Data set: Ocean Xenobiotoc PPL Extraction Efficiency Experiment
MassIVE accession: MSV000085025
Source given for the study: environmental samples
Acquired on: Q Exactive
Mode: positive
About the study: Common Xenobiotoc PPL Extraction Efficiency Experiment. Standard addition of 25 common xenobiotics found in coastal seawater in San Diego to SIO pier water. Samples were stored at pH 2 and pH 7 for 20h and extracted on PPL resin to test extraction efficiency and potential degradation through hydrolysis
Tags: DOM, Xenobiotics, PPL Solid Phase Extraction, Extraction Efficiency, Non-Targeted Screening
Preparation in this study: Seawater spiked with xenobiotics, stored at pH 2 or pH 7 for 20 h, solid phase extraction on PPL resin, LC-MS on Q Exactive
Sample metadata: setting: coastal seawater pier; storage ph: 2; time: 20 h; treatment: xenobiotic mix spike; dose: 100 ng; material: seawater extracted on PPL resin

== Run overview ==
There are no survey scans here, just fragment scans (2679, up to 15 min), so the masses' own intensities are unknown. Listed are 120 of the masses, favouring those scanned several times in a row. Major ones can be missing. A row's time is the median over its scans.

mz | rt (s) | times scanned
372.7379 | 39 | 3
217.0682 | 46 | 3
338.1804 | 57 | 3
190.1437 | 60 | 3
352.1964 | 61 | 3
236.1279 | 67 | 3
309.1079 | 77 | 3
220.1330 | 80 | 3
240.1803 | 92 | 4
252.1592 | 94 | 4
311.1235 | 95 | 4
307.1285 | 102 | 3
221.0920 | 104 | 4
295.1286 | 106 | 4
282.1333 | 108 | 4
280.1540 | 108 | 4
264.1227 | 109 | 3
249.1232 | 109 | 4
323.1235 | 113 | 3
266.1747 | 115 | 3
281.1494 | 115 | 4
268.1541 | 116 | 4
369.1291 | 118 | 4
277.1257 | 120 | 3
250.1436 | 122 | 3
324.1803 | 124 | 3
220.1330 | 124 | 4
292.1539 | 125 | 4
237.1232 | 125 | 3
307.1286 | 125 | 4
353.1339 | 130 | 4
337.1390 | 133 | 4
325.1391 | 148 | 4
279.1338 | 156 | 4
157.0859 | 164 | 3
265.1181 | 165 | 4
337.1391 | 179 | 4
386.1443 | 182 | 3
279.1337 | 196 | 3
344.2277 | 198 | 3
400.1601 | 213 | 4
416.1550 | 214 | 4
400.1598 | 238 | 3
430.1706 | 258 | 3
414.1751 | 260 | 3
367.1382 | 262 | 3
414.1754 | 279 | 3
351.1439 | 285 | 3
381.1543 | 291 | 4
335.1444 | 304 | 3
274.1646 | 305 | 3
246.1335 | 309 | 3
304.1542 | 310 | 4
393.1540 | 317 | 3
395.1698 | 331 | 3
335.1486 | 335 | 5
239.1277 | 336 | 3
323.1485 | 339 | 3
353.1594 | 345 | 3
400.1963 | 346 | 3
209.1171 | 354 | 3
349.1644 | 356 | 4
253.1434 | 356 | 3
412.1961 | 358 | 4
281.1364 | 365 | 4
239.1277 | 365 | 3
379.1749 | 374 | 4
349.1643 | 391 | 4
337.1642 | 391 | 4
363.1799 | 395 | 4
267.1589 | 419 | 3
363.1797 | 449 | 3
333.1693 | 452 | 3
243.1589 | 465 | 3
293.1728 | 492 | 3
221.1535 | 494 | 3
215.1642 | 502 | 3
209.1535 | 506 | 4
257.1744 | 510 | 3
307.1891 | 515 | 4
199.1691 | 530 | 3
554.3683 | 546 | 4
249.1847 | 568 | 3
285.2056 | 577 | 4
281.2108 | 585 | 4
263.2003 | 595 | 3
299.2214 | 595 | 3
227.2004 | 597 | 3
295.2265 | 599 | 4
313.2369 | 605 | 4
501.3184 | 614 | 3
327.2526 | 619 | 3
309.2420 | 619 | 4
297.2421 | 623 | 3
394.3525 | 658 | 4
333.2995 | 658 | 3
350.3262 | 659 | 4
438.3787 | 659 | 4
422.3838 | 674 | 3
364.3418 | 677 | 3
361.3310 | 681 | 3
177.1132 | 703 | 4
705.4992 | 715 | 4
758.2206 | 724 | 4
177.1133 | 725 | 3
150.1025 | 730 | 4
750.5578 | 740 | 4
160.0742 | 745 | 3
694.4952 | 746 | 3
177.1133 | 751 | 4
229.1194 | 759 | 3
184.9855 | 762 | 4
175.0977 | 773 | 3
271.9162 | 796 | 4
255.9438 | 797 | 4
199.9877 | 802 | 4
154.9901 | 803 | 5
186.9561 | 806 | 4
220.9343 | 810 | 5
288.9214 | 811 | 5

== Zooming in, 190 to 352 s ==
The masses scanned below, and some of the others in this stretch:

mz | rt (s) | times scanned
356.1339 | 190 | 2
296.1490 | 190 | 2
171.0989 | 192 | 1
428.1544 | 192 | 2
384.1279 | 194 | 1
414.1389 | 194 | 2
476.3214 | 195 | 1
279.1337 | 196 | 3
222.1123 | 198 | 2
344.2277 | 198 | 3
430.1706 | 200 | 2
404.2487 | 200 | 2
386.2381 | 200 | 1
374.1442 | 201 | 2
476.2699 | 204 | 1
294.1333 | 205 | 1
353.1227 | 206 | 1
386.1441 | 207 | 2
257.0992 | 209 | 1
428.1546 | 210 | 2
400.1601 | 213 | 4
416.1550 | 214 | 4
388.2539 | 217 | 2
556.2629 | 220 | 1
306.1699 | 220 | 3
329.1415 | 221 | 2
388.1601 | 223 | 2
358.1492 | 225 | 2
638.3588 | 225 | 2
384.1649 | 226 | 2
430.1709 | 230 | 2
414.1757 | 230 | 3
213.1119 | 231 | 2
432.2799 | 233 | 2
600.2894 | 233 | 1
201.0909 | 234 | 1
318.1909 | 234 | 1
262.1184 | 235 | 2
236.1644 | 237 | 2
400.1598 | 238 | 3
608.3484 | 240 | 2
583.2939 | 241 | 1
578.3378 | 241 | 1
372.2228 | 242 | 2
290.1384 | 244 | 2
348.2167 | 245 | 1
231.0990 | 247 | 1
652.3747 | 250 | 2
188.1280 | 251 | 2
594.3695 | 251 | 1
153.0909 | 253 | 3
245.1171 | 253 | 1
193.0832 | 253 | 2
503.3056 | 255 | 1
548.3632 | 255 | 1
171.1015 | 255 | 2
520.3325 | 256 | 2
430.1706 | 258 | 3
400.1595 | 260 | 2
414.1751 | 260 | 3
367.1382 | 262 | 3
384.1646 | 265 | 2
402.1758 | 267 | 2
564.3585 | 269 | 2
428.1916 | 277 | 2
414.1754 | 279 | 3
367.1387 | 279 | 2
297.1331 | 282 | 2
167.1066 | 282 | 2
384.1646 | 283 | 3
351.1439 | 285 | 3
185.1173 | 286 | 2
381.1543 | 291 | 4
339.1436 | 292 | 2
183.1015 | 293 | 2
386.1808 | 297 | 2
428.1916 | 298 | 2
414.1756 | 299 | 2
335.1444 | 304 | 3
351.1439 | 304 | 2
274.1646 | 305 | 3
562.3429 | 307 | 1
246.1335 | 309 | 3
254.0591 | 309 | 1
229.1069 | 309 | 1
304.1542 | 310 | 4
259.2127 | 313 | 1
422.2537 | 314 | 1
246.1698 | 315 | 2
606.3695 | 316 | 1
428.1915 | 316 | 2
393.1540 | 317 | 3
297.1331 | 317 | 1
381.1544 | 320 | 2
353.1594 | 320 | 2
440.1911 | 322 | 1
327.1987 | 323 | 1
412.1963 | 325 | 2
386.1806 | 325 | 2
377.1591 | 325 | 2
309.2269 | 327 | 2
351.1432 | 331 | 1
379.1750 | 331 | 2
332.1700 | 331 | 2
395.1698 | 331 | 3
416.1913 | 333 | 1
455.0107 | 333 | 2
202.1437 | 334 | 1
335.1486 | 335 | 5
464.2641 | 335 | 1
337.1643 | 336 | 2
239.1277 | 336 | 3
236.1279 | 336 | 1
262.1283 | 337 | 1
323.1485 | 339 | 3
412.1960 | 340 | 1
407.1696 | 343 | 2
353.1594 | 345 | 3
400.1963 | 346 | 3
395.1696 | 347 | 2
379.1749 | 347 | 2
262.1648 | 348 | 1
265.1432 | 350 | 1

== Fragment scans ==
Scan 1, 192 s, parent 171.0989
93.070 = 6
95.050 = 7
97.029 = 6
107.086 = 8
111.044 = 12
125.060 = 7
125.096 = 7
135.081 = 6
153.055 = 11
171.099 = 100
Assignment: By mass alone: 125.060 C7H9O2+, 111.044 C6H7O2+, 97.029 C5H5O2+, 95.050 C6H7O+.

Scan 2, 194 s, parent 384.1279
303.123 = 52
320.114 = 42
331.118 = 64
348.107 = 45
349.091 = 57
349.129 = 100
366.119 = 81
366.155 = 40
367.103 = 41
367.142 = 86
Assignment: Tentative composition C17H22NO9+.

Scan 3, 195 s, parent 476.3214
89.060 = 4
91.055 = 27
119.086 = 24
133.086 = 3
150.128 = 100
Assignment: Tentative composition C24H46NO8+. The call may need more than this one scan. Confidence 0.63.
Peak assignments:
- 150.128 = C10H16N+
- 119.086 = C9H11+
- 91.055 = C7H7+

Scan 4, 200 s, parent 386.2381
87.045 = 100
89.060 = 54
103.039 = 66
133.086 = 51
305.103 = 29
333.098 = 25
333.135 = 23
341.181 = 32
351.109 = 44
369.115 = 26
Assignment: Likely formula C16H32O9 ([M+NH4]+, ion C16H36NO9+). A better scan would help confirm this. Confidence 0.92.
Peak assignments:
- 341.181 = C14H29O9+ (C2H7N lost)
- 133.086 = C6H13O3+
- 103.039 = C4H7O3+
- 89.060 = C4H9O2+
- 87.045 = C4H7O2+

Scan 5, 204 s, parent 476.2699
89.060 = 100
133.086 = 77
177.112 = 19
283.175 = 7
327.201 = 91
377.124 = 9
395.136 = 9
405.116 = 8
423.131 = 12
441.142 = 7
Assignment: Likely formula C19H38O12 ([M+NH4]+, ion C19H42NO12+). Confidence 0.76.
Peak assignments:
- 177.112 = C8H17O4+
- 133.086 = C6H13O3+
- 89.060 = C4H9O2+
Possible structures for C19H38O12 [M+NH4]+ (probability):
- OCCOCCOCCOCCOCCOCCOCCOC1OCC(O)C(O)C1O (in silico) (0.14)
- OCCOCCOCCOCCOCCOCCOCCOC1OC(CO)C(O)C1O (in silico) (0.03)
- none of these (0.83)

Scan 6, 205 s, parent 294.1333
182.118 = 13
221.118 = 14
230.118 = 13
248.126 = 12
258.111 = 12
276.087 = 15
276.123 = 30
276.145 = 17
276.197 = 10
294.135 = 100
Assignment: Composition C15H20NO5+; not identified further.

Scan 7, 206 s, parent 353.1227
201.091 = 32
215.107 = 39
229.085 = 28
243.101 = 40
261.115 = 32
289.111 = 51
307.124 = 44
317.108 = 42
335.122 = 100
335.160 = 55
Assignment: Tentative composition C17H21O8+.

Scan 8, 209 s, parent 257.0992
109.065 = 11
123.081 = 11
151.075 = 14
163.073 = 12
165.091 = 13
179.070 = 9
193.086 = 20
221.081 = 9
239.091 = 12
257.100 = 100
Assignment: Tentative composition C10H18NaO6+. This ion alone may not settle the call. Confidence 0.88.
Peak assignments:
- 257.100 = precursor
- 179.070 = C10H11O3+
- 165.091 = C10H13O2+
- 163.073 = C8H12NaO2+ (C2H6O4 lost)
- 151.075 = C9H11O2+
- 109.065 = C7H9O+

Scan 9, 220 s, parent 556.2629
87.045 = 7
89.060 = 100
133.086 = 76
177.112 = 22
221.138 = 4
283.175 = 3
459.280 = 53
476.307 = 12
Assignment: Tentatively O=S(=O)(O)OCCOCCOCCOCCOCCOCCOCCOCCOCCOCCO (C20H42O14S, [M+NH4]+). Confidence 0.65. Likely class: Organic sulfuric acids and derivatives.
Peak assignments:
- 459.280 = C20H43O11+ (H3NO3S lost)
- 221.138 = C10H21O5+
- 177.112 = C8H17O4+
- 133.086 = C6H13O3+
- 89.060 = C4H9O2+
- 87.045 = C4H7O2+
Possible structures for C20H42O14S [M+NH4]+ (probability):
- O=S(=O)(O)OCCOCCOCCOCCOCCOCCOCCOCCOCCOCCO (0.65)
- none of these (0.35)

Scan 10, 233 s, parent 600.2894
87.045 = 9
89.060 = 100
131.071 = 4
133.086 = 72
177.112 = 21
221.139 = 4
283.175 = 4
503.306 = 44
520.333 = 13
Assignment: Tentatively O=S(=O)(O)OCCOCCOCCOCCOCCOCCOCCOCCOCCOCCOCCO (C22H46O15S, [M+NH4]+). Confidence 0.67.
Peak assignments:
- 503.306 = C22H47O12+ (H3NO3S lost)
- 221.139 = C10H21O5+
- 177.112 = C8H17O4+
- 133.086 = C6H13O3+
- 89.060 = C4H9O2+
- 87.045 = C4H7O2+
Possible structures for C22H46O15S [M+NH4]+ (probability):
- O=S(=O)(O)OCCOCCOCCOCCOCCOCCOCCOCCOCCOCCOCCO (0.67)
- none of these (0.33)

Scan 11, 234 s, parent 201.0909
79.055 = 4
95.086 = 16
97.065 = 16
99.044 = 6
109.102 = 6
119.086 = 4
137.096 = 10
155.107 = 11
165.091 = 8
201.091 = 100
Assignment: Composition C13H13O2+; not identified further.

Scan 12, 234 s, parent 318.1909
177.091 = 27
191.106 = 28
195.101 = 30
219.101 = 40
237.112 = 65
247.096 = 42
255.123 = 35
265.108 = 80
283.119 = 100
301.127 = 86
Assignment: Probably not a sample metabolite as such: calcium adduct ion, CaC10H31N4O3Na+. Confidence 0.60.

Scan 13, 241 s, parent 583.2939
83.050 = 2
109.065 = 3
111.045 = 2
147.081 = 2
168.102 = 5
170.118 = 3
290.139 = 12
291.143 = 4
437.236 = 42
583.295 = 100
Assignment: Tentative composition C24H48NaO14+. This ion alone may not settle the call. Confidence 0.84.
Peak assignments:
- 583.295 = precursor
- 437.236 = C18H38NaO10+
- 147.081 = C10H11O+
- 111.045 = C6H7O2+
- 109.065 = C7H9O+
- 83.050 = C5H7O+

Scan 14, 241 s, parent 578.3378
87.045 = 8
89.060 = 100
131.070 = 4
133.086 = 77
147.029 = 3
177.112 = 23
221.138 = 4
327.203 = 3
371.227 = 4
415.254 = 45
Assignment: Tentative composition C24H52NO14+. Confidence 0.85. Likely class: Organooxygen compounds.
Peak assignments:
- 415.254 = C18H39O10+
- 177.112 = C8H17O4+
- 133.086 = C6H13O3+
- 89.060 = C4H9O2+
- 87.045 = C4H7O2+

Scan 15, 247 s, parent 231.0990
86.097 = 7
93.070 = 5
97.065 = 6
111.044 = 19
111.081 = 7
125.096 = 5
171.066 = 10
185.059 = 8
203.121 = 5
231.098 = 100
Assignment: By mass alone: 171.066 C8H11O4+, 125.096 C8H13O+, 111.081 C7H11O+, 111.044 C6H7O2+, 97.065 C6H9O+, 93.070 C7H9+, 86.097 C5H12N+. Often a marker: 86.097 (leucine or isoleucine immonium); isomers are possible.

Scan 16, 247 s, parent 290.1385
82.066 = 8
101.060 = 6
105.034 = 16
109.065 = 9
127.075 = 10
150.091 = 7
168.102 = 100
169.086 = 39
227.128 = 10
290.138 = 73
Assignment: Tentatively Benzoylecgonine, CN1C2CCC1C(C(=O)O)C(OC(=O)c1ccccc1)C2 (C16H19NO4, [M+H]+). Confidence 0.66. Likely class: Benzene and substituted derivatives.
Peak assignments:
- 290.138 = precursor
- 169.086 = C9H13O3+
- 168.102 = C9H14NO2+
- 150.091 = C9H12NO+
- 127.075 = C7H11O2+
- 109.065 = C7H9O+
- 105.034 = C7H5O+
- 101.060 = C5H9O2+
- 82.066 = C5H8N+
Possible structures for C16H19NO4 [M+H]+ (probability):
- Benzoylecgonine, CN1C2CCC1C(C(=O)O)C(OC(=O)c1ccccc1)C2 (0.66)
- CN1C2CCC1C(C(=O)c1ccccc1)C(O)C2C(=O)O (0.06)
- CN1C2CCC1CC(OC(=O)c1ccccc1)(C(=O)O)C2 (0.04)
- none of these (0.24)

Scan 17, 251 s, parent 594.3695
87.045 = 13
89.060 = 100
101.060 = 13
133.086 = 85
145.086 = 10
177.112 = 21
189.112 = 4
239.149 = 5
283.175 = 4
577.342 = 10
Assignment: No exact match. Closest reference: dodecaethylene glycol, OCCOCCOCCOCCOCCOCCOCCOCCOCCOCCOCCOCCO ([M+NH4]+ 564.3590), shifted by +30.0106 (+CH2O). Ion C25H56NO14+, neutral C25H52O14. Treat the relationship as a lead only.
Peak assignments:
- 177.112 = C8H17O4+
- 133.086 = C6H13O3+
- 89.060 = C4H9O2+
- 87.045 = C4H7O2+

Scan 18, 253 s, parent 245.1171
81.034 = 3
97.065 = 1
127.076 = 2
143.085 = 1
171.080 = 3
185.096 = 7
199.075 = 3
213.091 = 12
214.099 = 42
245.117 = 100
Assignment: Composition C15H17O3+; not identified further. Confidence 1.00.
Peak assignments:
- 245.117 = precursor
- 214.099 = C14H14O2+•
- 213.091 = C14H13O2+ (CH4O lost)
- 199.075 = C13H11O2+ (C2H6O lost)
- 185.096 = C13H13O+ (C2H4O2 lost)
- 171.080 = C12H11O+ (C3H6O2 lost)
- 81.034 = C5H5O+

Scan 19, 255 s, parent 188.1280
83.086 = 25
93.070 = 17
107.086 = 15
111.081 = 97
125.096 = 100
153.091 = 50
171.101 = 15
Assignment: Composition C9H18NO3+; not identified further. Confidence 1.00. Likely class: Lactones.
Peak assignments:
- 171.101 = C9H15O3+ (NH3 lost)
- 153.091 = C9H13O2+ (H2O + NH3 lost)
- 125.096 = C8H13O+ (CH5NO2 lost)
- 111.081 = C7H11O+ (C2H7NO2 lost)
- 107.086 = C8H11+
- 93.070 = C7H9+
- 83.086 = C6H11+

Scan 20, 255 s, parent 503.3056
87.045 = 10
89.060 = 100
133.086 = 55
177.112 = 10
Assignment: Putatively undecaethylene glycol (C22H46O12, [M+H]+): OCCOCCOCCOCCOCCOCCOCCOCCOCCOCCOCCO. Belongs to Organic oxygen compounds / Organooxygen compounds.
Peak assignments:
- 177.112 = C8H17O4+ from *CCOCCOCCOCCO
- 133.086 = C6H13O3+ from *CCOCCOCCO
- 89.060 = C4H9O2+ from *CCOCCO
- 87.045 = C4H7O2+

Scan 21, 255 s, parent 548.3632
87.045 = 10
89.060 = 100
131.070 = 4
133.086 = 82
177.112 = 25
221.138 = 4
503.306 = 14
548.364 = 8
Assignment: Likely formula C24H50O12 ([M+NH4]+, ion C24H54NO12+). Confidence 0.95. Likely class: Organooxygen compounds.
Peak assignments:
- 548.364 = precursor
- 503.306 = C22H47O12+ (C2H7N lost)
- 221.138 = C10H21O5+
- 177.112 = C8H17O4+
- 133.086 = C6H13O3+
- 89.060 = C4H9O2+
- 87.045 = C4H7O2+
Possible structures for C24H50O12 [M+NH4]+ (probability):
- CCOCCOCCOCCOCCOCCOCCOCCOCCOCCOCCOCCO (in silico) (0.13)
- none of these (0.87)

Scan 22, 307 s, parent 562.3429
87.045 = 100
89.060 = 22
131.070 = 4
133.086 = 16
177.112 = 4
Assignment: Likely formula C24H48O13 ([M+NH4]+, ion C24H52NO13+). Confidence 1.00. Likely class: Organooxygen compounds.
Peak assignments:
- 177.112 = C8H17O4+
- 133.086 = C6H13O3+
- 89.060 = C4H9O2+
- 87.045 = C4H7O2+
Possible structures for C24H48O13 [M+NH4]+ (probability):
- CC(=O)OCCOCCOCCOCCOCCOCCOCCOCCOCCOCCOCCO (in silico) (0.22)
- none of these (0.78)

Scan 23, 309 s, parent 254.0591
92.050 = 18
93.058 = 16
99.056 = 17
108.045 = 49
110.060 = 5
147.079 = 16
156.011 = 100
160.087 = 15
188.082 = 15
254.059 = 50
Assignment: Likely formula C10H11N3O3S ([M+H]+, ion C10H12N3O3S+). Confidence 1.00. Likely class: Benzene and substituted derivatives.
Peak assignments:
- 254.059 = precursor
- 188.082 = C10H10N3O+ (H2O2S lost)
- 160.087 = C9H10N3+ (CH2O3S lost)
- 156.011 = C6H6NO2S+ (C4H6N2O lost)
- 147.079 = C8H9N3+•
- 110.060 = C6H8NO+
- 108.045 = C6H6NO+
- 99.056 = C4H7N2O+
- 93.058 = C6H7N+•
- 92.050 = C6H6N+

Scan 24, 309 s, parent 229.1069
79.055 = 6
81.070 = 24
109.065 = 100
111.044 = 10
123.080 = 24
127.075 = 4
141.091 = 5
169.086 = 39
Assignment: Likely formula C11H16O5 ([M+H]+, ion C11H17O5+). Confidence 0.95.
Peak assignments:
- 169.086 = C9H13O3+ (C2H4O2 lost)
- 141.091 = C8H13O2+ (C3H4O3 lost)
- 127.075 = C7H11O2+
- 111.044 = C6H7O2+
- 109.065 = C7H9O+
- 81.070 = C6H9+
- 79.055 = C6H7+

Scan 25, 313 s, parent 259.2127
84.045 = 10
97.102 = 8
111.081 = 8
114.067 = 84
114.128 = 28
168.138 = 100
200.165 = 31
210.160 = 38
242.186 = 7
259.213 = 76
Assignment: Tentative composition C12H27N4O2+. Confidence 0.75.
Peak assignments:
- 259.213 = precursor
- 242.186 = C12H24N3O2+ (NH3 lost)
- 210.160 = C11H20N3O+
- 200.165 = C11H22NO2+ (CH5N3 lost)
- 168.138 = C10H18NO+ (C2H9N3O lost)
- 114.128 = C7H16N+
- 114.067 = C4H8N3O+
- 111.081 = C7H11O+
- 97.102 = C7H13+
- 84.045 = C4H6NO+

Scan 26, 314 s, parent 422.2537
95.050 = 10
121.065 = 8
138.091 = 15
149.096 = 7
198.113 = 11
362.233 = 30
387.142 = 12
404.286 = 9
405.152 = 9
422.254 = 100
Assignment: Composition C23H36NO6+; not identified further. Confidence 0.97.
Peak assignments:
- 422.254 = precursor
- 362.233 = C21H32NO4+ (C2H4O2 lost)
- 198.113 = C10H16NO3+
- 149.096 = C10H13O+
- 138.091 = C8H12NO+
- 121.065 = C8H9O+
- 95.050 = C6H7O+

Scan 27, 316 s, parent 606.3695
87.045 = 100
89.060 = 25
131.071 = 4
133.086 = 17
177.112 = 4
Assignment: Likely formula C26H52O14 ([M+NH4]+, ion C26H56NO14+). Confidence 1.00. Likely class: Carboxylic acids and derivatives.
Peak assignments:
- 177.112 = C8H17O4+
- 133.086 = C6H13O3+
- 131.071 = C6H11O3+
- 89.060 = C4H9O2+
- 87.045 = C4H7O2+
Possible structures for C26H52O14 [M+NH4]+ (probability):
- CC(=O)OCCOCCOCCOCCOCCOCCOCCOCCOCCOCCOCCOCCO (in silico) (0.23)
- none of these (0.77)

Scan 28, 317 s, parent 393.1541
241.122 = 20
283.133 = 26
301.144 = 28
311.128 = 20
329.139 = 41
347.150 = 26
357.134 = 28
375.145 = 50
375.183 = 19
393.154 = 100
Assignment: Composition C20H25O8+; not identified further. Confidence 1.00.
Peak assignments:
- 393.154 = precursor
- 375.145 = C20H23O7+ (H2O lost)
- 357.134 = C20H21O6+ (2 H2O lost)
- 347.150 = C19H23O6+ (CH2O2 lost)
- 329.139 = C19H21O5+ (CH2O2 + H2O lost)
- 311.128 = C19H19O4+
- 301.144 = C18H21O4+ (C2H4O4 lost)
- 283.133 = C18H19O3+
- 241.122 = C16H17O2+

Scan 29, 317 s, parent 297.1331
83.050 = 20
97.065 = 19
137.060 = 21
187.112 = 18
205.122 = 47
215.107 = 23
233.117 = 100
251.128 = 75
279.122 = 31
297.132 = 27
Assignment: Likely formula C15H20O6 ([M+H]+, ion C15H21O6+). Confidence 0.99.
Peak assignments:
- 297.132 = precursor
- 251.128 = C14H19O4+ (CH2O2 lost)
- 233.117 = C14H17O3+ (CH2O2 + H2O lost)
- 215.107 = C14H15O2+
- 205.122 = C13H17O2+ (C2H4O4 lost)
- 187.112 = C13H15O+
- 137.060 = C8H9O2+
- 97.065 = C6H9O+
- 83.050 = C5H7O+

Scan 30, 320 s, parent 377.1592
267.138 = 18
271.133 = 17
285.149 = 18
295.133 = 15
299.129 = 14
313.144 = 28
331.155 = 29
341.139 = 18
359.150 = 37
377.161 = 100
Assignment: Composition C20H25O7+; not identified further. Confidence 1.00.
Peak assignments:
- 377.161 = precursor
- 359.150 = C20H23O6+ (H2O lost)
- 341.139 = C20H21O5+ (2 H2O lost)
- 331.155 = C19H23O5+ (CH2O2 lost)
- 313.144 = C19H21O4+ (CH2O2 + H2O lost)
- 299.129 = C18H19O4+ (C2H6O3 lost)
- 295.133 = C19H19O3+
- 285.149 = C18H21O3+ (C2H4O4 lost)
- 271.133 = C17H19O3+
- 267.138 = C18H19O2+

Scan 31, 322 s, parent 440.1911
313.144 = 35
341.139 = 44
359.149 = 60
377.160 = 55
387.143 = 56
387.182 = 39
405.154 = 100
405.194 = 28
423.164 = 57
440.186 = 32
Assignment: Likely formula C21H26O9 ([M+NH4]+, ion C21H30NO9+). Confidence 0.95.
Peak assignments:
- 405.154 = C21H25O8+ (H2O + NH3 lost)
- 377.160 = C20H25O7+ (CH5NO2 lost)
- 359.149 = C20H23O6+
- 341.139 = C20H21O5+
- 313.144 = C19H21O4+

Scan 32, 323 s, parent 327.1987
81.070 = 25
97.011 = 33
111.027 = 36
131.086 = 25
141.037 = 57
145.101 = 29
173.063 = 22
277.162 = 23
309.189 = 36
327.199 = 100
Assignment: Composition C18H31O3S+; not identified further. Confidence 0.95.
Peak assignments:
- 327.199 = precursor
- 309.189 = C18H29O2S+ (H2O lost)
- 277.162 = C17H25OS+
- 173.063 = C8H13O2S+
- 145.101 = C11H13+
- 141.037 = C7H9OS+
- 131.086 = C10H11+
- 111.027 = C6H7S+
- 97.011 = C5H5S+
- 81.070 = C6H9+

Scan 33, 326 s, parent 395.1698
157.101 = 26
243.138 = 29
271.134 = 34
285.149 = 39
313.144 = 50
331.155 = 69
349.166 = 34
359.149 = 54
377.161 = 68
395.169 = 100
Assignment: Composition C20H27O8+; not identified further. Confidence 1.00. Likely class: Prenol lipids.
Peak assignments:
- 395.169 = precursor
- 377.161 = C20H25O7+ (H2O lost)
- 359.149 = C20H23O6+ (2 H2O lost)
- 349.166 = C19H25O6+ (CH2O2 lost)
- 331.155 = C19H23O5+ (CH2O2 + H2O lost)
- 313.144 = C19H21O4+
- 285.149 = C18H21O3+
- 271.134 = C17H19O3+
- 243.138 = C16H19O2+
- 157.101 = C12H13+

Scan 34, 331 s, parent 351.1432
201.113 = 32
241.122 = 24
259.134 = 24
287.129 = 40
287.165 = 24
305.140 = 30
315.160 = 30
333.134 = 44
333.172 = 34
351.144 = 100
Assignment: Composition C18H23O7+; not identified further. Confidence 1.00.
Peak assignments:
- 351.144 = precursor
- 333.134 = C18H21O6+ (H2O lost)
- 305.140 = C17H21O5+ (CH2O2 lost)
- 287.129 = C17H19O4+ (CH2O2 + H2O lost)
- 259.134 = C16H19O3+ (C2H4O4 lost)
- 241.122 = C16H17O2+
- 201.113 = C10H17O4+

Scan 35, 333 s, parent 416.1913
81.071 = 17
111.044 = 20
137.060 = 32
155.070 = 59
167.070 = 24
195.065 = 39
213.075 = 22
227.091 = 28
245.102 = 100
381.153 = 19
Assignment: Likely formula C19H26O9 ([M+NH4]+, ion C19H30NO9+). Confidence 0.99.
Peak assignments:
- 245.102 = C11H17O6+
- 227.091 = C11H15O5+
- 213.075 = C10H13O5+
- 195.065 = C10H11O4+
- 167.070 = C9H11O3+
- 155.070 = C8H11O3+
- 137.060 = C8H9O2+
- 111.044 = C6H7O2+
- 81.071 = C6H9+

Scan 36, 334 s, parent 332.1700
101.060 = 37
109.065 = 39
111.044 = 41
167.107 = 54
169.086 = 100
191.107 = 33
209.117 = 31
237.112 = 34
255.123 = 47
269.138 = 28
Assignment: Likely formula C15H22O7 ([M+NH4]+, ion C15H26NO7+). Confidence 0.93.
Peak assignments:
- 255.123 = C13H19O5+ (C2H7NO2 lost)
- 237.112 = C13H17O4+
- 209.117 = C12H17O3+
- 191.107 = C12H15O2+
- 169.086 = C9H13O3+
- 167.107 = C10H15O2+
- 111.044 = C6H7O2+
- 109.065 = C7H9O+
- 101.060 = C5H9O2+

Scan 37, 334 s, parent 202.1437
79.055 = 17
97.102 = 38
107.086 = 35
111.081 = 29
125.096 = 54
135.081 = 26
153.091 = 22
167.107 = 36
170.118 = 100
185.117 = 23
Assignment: Composition C10H20NO3+; not identified further. Confidence 1.00.
Peak assignments:
- 185.117 = C10H17O3+ (NH3 lost)
- 170.118 = C9H16NO2+ (CH4O lost)
- 167.107 = C10H15O2+ (H2O + NH3 lost)
- 153.091 = C9H13O2+
- 135.081 = C9H11O+
- 125.096 = C8H13O+ (C2H7NO2 lost)
- 111.081 = C7H11O+ (C3H9NO2 lost)
- 107.086 = C8H11+
- 97.102 = C7H13+
- 79.055 = C6H7+

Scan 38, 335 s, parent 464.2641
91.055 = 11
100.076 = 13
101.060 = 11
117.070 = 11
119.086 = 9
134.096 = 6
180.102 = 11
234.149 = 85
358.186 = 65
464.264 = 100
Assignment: Composition C25H38NO7+; not identified further. Confidence 0.93.
Peak assignments:
- 464.264 = precursor
- 234.149 = C14H20NO2+
- 180.102 = C10H14NO2+
- 134.096 = C9H12N+
- 119.086 = C9H11+
- 117.070 = C9H9+
- 101.060 = C5H9O2+
- 100.076 = C5H10NO+
- 91.055 = C7H7+

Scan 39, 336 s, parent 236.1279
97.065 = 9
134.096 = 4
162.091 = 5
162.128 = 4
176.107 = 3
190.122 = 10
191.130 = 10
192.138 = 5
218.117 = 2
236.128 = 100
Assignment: Composition C13H18NO3+; not identified further. Confidence 1.00.
Peak assignments:
- 236.128 = precursor
- 218.117 = C13H16NO2+ (H2O lost)
- 192.138 = C12H18NO+ (CO2 lost)
- 191.130 = C12H17NO+•
- 190.122 = C12H16NO+ (CH2O2 lost)
- 176.107 = C11H14NO+ (C2H4O2 lost)
- 162.128 = C11H16N+ (C2H2O3 lost)
- 162.091 = C10H12NO+ (C3H6O2 lost)
- 134.096 = C9H12N+
- 97.065 = C6H9O+

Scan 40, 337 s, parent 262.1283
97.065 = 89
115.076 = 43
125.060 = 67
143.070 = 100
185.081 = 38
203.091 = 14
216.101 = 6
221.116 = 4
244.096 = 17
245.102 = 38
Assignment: Composition C11H20NO6+; not identified further. Confidence 1.00.
Peak assignments:
- 245.102 = C11H17O6+ (NH3 lost)
- 203.091 = C9H15O5+ (C2H5NO lost)
- 185.081 = C9H13O4+ (C2H7NO2 lost)
- 143.070 = C7H11O3+
- 125.060 = C7H9O2+
- 115.076 = C6H11O2+
- 97.065 = C6H9O+

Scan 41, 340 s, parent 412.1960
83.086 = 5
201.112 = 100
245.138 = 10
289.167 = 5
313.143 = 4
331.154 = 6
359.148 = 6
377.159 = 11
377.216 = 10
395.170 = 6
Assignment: Likely formula C20H26O8 ([M+NH4]+, ion C20H30NO8+). Confidence 0.94.
Peak assignments:
- 201.112 = C10H17O4+
- 83.086 = C6H11+

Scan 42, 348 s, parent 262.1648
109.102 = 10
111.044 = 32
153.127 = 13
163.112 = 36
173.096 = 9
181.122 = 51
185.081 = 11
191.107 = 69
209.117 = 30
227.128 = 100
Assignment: Likely formula C12H20O5 ([M+NH4]+, ion C12H24NO5+). Confidence 0.97.
Peak assignments:
- 227.128 = C12H19O4+ (H2O + NH3 lost)
- 209.117 = C12H17O3+ (2 H2O + NH3 lost)
- 191.107 = C12H15O2+
- 185.081 = C9H13O4+
- 181.122 = C11H17O2+
- 173.096 = C12H13O+
- 163.112 = C11H15O+
- 153.127 = C10H17O+
- 111.044 = C6H7O2+
- 109.102 = C8H13+

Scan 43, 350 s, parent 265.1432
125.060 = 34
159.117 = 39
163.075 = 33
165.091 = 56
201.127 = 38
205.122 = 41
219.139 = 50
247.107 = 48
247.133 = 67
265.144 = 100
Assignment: Composition C15H21O4+; not identified further. Confidence 1.00.
Peak assignments:
- 265.144 = precursor
- 247.133 = C15H19O3+ (H2O lost)
- 219.139 = C14H19O2+ (CH2O2 lost)
- 205.122 = C13H17O2+ (C2H4O2 lost)
- 201.127 = C14H17O+ (CH2O2 + H2O lost)
- 165.091 = C10H13O2+
- 163.075 = C10H11O2+
- 159.117 = C12H15+
- 125.060 = C7H9O2+
Possible structures (probability):
- CC(C(=O)O)=C1CCC2(C)CCC(=O)C(C)C2C1=O as [M+H]+ (0.10)
- artemisinin, CC1CCC2C(C)C(=O)OC3OC4(C)CCC1C32OO4 as [M+H-H2O]+ (0.04)
- none of these (0.86)

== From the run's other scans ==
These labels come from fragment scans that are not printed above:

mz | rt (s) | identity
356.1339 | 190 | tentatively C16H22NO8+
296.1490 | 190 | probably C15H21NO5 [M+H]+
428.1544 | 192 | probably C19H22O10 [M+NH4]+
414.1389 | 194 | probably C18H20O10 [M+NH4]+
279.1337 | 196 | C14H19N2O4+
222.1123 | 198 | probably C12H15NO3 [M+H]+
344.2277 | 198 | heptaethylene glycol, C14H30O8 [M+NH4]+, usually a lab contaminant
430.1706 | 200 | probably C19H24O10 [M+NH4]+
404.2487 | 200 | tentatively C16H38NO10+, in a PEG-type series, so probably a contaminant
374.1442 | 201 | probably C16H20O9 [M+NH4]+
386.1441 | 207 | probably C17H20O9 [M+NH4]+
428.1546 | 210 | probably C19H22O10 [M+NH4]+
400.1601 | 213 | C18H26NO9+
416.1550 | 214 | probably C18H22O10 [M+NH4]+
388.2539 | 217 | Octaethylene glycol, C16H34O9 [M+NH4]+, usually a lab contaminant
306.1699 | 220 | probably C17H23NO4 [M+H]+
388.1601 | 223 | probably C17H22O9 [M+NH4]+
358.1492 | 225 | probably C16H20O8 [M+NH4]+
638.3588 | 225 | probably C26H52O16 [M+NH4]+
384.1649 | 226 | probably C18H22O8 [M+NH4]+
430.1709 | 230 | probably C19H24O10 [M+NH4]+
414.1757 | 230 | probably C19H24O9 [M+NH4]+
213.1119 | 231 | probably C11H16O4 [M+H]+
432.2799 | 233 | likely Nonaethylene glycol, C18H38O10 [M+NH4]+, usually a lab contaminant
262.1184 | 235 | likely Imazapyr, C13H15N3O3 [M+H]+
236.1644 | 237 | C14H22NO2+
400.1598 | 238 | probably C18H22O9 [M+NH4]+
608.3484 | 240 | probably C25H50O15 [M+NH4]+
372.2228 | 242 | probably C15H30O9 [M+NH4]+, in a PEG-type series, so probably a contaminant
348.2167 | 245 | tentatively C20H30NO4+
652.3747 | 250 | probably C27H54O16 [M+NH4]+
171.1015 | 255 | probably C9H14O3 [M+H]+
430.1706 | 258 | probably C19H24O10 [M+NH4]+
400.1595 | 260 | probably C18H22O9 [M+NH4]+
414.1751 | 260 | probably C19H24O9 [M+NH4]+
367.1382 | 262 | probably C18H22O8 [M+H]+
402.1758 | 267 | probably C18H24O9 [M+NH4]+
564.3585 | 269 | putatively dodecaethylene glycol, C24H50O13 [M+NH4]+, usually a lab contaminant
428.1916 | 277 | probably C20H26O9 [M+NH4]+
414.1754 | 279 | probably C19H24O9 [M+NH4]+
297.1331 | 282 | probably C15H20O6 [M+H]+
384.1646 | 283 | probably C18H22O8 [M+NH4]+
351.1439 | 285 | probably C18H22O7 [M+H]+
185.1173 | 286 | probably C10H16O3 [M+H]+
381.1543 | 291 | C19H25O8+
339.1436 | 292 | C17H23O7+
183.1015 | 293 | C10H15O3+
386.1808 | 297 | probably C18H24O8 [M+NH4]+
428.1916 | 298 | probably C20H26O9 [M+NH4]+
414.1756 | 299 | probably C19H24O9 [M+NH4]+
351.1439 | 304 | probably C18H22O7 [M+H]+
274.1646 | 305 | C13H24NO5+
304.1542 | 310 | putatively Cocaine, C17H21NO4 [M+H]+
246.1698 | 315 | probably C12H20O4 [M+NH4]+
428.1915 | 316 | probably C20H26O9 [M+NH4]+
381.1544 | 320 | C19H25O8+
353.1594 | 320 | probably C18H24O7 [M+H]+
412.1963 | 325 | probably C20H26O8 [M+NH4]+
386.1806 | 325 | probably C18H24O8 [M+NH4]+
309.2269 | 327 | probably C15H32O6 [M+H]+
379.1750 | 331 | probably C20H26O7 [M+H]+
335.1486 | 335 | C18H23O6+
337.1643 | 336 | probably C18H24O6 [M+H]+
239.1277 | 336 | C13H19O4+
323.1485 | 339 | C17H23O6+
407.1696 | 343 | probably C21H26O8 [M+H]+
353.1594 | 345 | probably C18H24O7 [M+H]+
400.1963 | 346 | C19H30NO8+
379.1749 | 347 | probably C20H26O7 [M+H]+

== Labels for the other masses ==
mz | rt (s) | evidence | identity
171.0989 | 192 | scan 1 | unknown
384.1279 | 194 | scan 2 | tentatively C17H22NO9+
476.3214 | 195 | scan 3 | tentatively C24H46NO8+
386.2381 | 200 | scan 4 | probably C16H32O9 [M+NH4]+
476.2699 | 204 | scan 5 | probably C19H38O12 [M+NH4]+
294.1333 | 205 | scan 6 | probably C15H20NO5+
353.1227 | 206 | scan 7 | tentatively C17H21O8+
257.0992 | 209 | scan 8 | tentatively C10H18NaO6+
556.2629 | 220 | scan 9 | tentatively O=S(=O)(O)OCCOCCOCCOCCOCCOCCOCCOCCOCCOCCO, C20H42O14S [M+NH4]+, usually a lab contaminant
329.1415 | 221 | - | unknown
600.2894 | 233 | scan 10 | tentatively O=S(=O)(O)OCCOCCOCCOCCOCCOCCOCCOCCOCCOCCOCCO, C22H46O15S [M+NH4]+, usually a lab contaminant
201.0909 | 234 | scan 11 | probably C13H13O2+
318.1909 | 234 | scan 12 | probably a calcium adduct ion
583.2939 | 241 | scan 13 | tentatively C24H48NaO14+
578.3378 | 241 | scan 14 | tentatively C24H52NO14+
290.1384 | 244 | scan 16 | tentatively Benzoylecgonine, C16H19NO4 [M+H]+
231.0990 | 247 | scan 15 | unknown
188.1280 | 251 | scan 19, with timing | probably [M+NH4]+ of the molecule that gives 171.1015 (C9H14O3)
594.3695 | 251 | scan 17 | probably C25H52O14 [M+NH4]+, in a PEG-type series, so probably a contaminant
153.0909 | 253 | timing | probably [M+H-H2O]+ of the molecule that gives 171.1015 (C9H14O3)
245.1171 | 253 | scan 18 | C15H17O3+
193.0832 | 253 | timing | probably [M+Na]+ of the molecule that gives 171.1015 (C9H14O3)
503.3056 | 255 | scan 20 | putatively undecaethylene glycol, C22H46O12 [M+H]+, usually a lab contaminant
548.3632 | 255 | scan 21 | probably C24H50O12 [M+NH4]+, in a PEG-type series, so probably a contaminant
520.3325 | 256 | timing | probably [M+NH4]+ of the molecule that gives 503.3056 (putatively undecaethylene glycol), usually a lab contaminant
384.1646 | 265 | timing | probably [M+NH4]+ of the molecule that gives 367.1382 (C18H22O8)
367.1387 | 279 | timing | probably [M+H]+ of the molecule that gives 384.1646 (C18H22O8)
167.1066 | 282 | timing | probably [M+H-H2O]+ of the molecule that gives 185.1173 (C10H16O3)
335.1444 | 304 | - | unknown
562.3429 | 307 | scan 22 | probably C24H48O13 [M+NH4]+, in a PEG-type series, so probably a contaminant
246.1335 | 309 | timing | probably [M+NH4]+ of the molecule that gives 229.1069 (C11H16O5)
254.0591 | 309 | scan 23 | probably C10H11N3O3S [M+H]+
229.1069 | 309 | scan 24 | probably C11H16O5 [M+H]+
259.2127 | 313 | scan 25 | tentatively C12H27N4O2+
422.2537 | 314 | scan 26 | C23H36NO6+
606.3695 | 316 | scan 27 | probably C26H52O14 [M+NH4]+, in a PEG-type series, so probably a contaminant
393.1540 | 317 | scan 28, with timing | probably [M+H-H2O]+ of the molecule that gives 428.1915 (C20H26O9)
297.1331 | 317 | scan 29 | probably C15H20O6 [M+H]+
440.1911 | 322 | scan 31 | probably C21H26O9 [M+NH4]+
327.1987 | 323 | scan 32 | C18H31O3S+
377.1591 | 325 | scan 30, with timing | probably [M+H-H2O]+ of the molecule that gives 412.1963 (C20H26O8)
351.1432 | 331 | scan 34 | C18H23O7+
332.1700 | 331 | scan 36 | probably C15H22O7 [M+NH4]+
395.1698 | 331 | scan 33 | C20H27O8+
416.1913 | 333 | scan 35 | probably C19H26O9 [M+NH4]+
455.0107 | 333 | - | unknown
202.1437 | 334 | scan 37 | C10H20NO3+
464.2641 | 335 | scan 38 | C25H38NO7+
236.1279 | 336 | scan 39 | C13H18NO3+
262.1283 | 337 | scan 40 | C11H20NO6+
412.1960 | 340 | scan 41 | probably C20H26O8 [M+NH4]+
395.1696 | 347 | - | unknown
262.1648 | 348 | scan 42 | probably C12H20O5 [M+NH4]+
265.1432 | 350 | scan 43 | C15H21O4+

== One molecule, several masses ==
- At 255 s, 2 masses probably come from one molecule, putatively undecaethylene glycol (C22H46O12), usually a lab contaminant: 503.3056 [M+H]+ and 520.3325 [M+NH4]+.
- At 255 s, 4 masses probably come from one molecule, C9H14O3: 171.1015 [M+H]+, 193.0832 [M+Na]+, 188.1280 [M+NH4]+ and 153.0909 [M+H-H2O]+.
- At 262 s, 2 masses probably come from one molecule, C18H22O8: 367.1382 [M+H]+ and 384.1646 [M+NH4]+.
- At 283 s, 2 masses probably come from one molecule, C18H22O8: 384.1646 [M+NH4]+ and 367.1387 [M+H]+.
- At 286 s, 2 masses probably come from one molecule, C10H16O3: 185.1173 [M+H]+ and 167.1066 [M+H-H2O]+.
- At 309 s, 2 masses probably come from one molecule, C11H16O5: 229.1069 [M+H]+ and 246.1335 [M+NH4]+.
- At 316 s, 2 masses probably come from one molecule, C20H26O9: 428.1915 [M+NH4]+ and 393.1540 [M+H-H2O]+.
- At 325 s, 2 masses probably come from one molecule, C20H26O8: 412.1963 [M+NH4]+ and 377.1591 [M+H-H2O]+.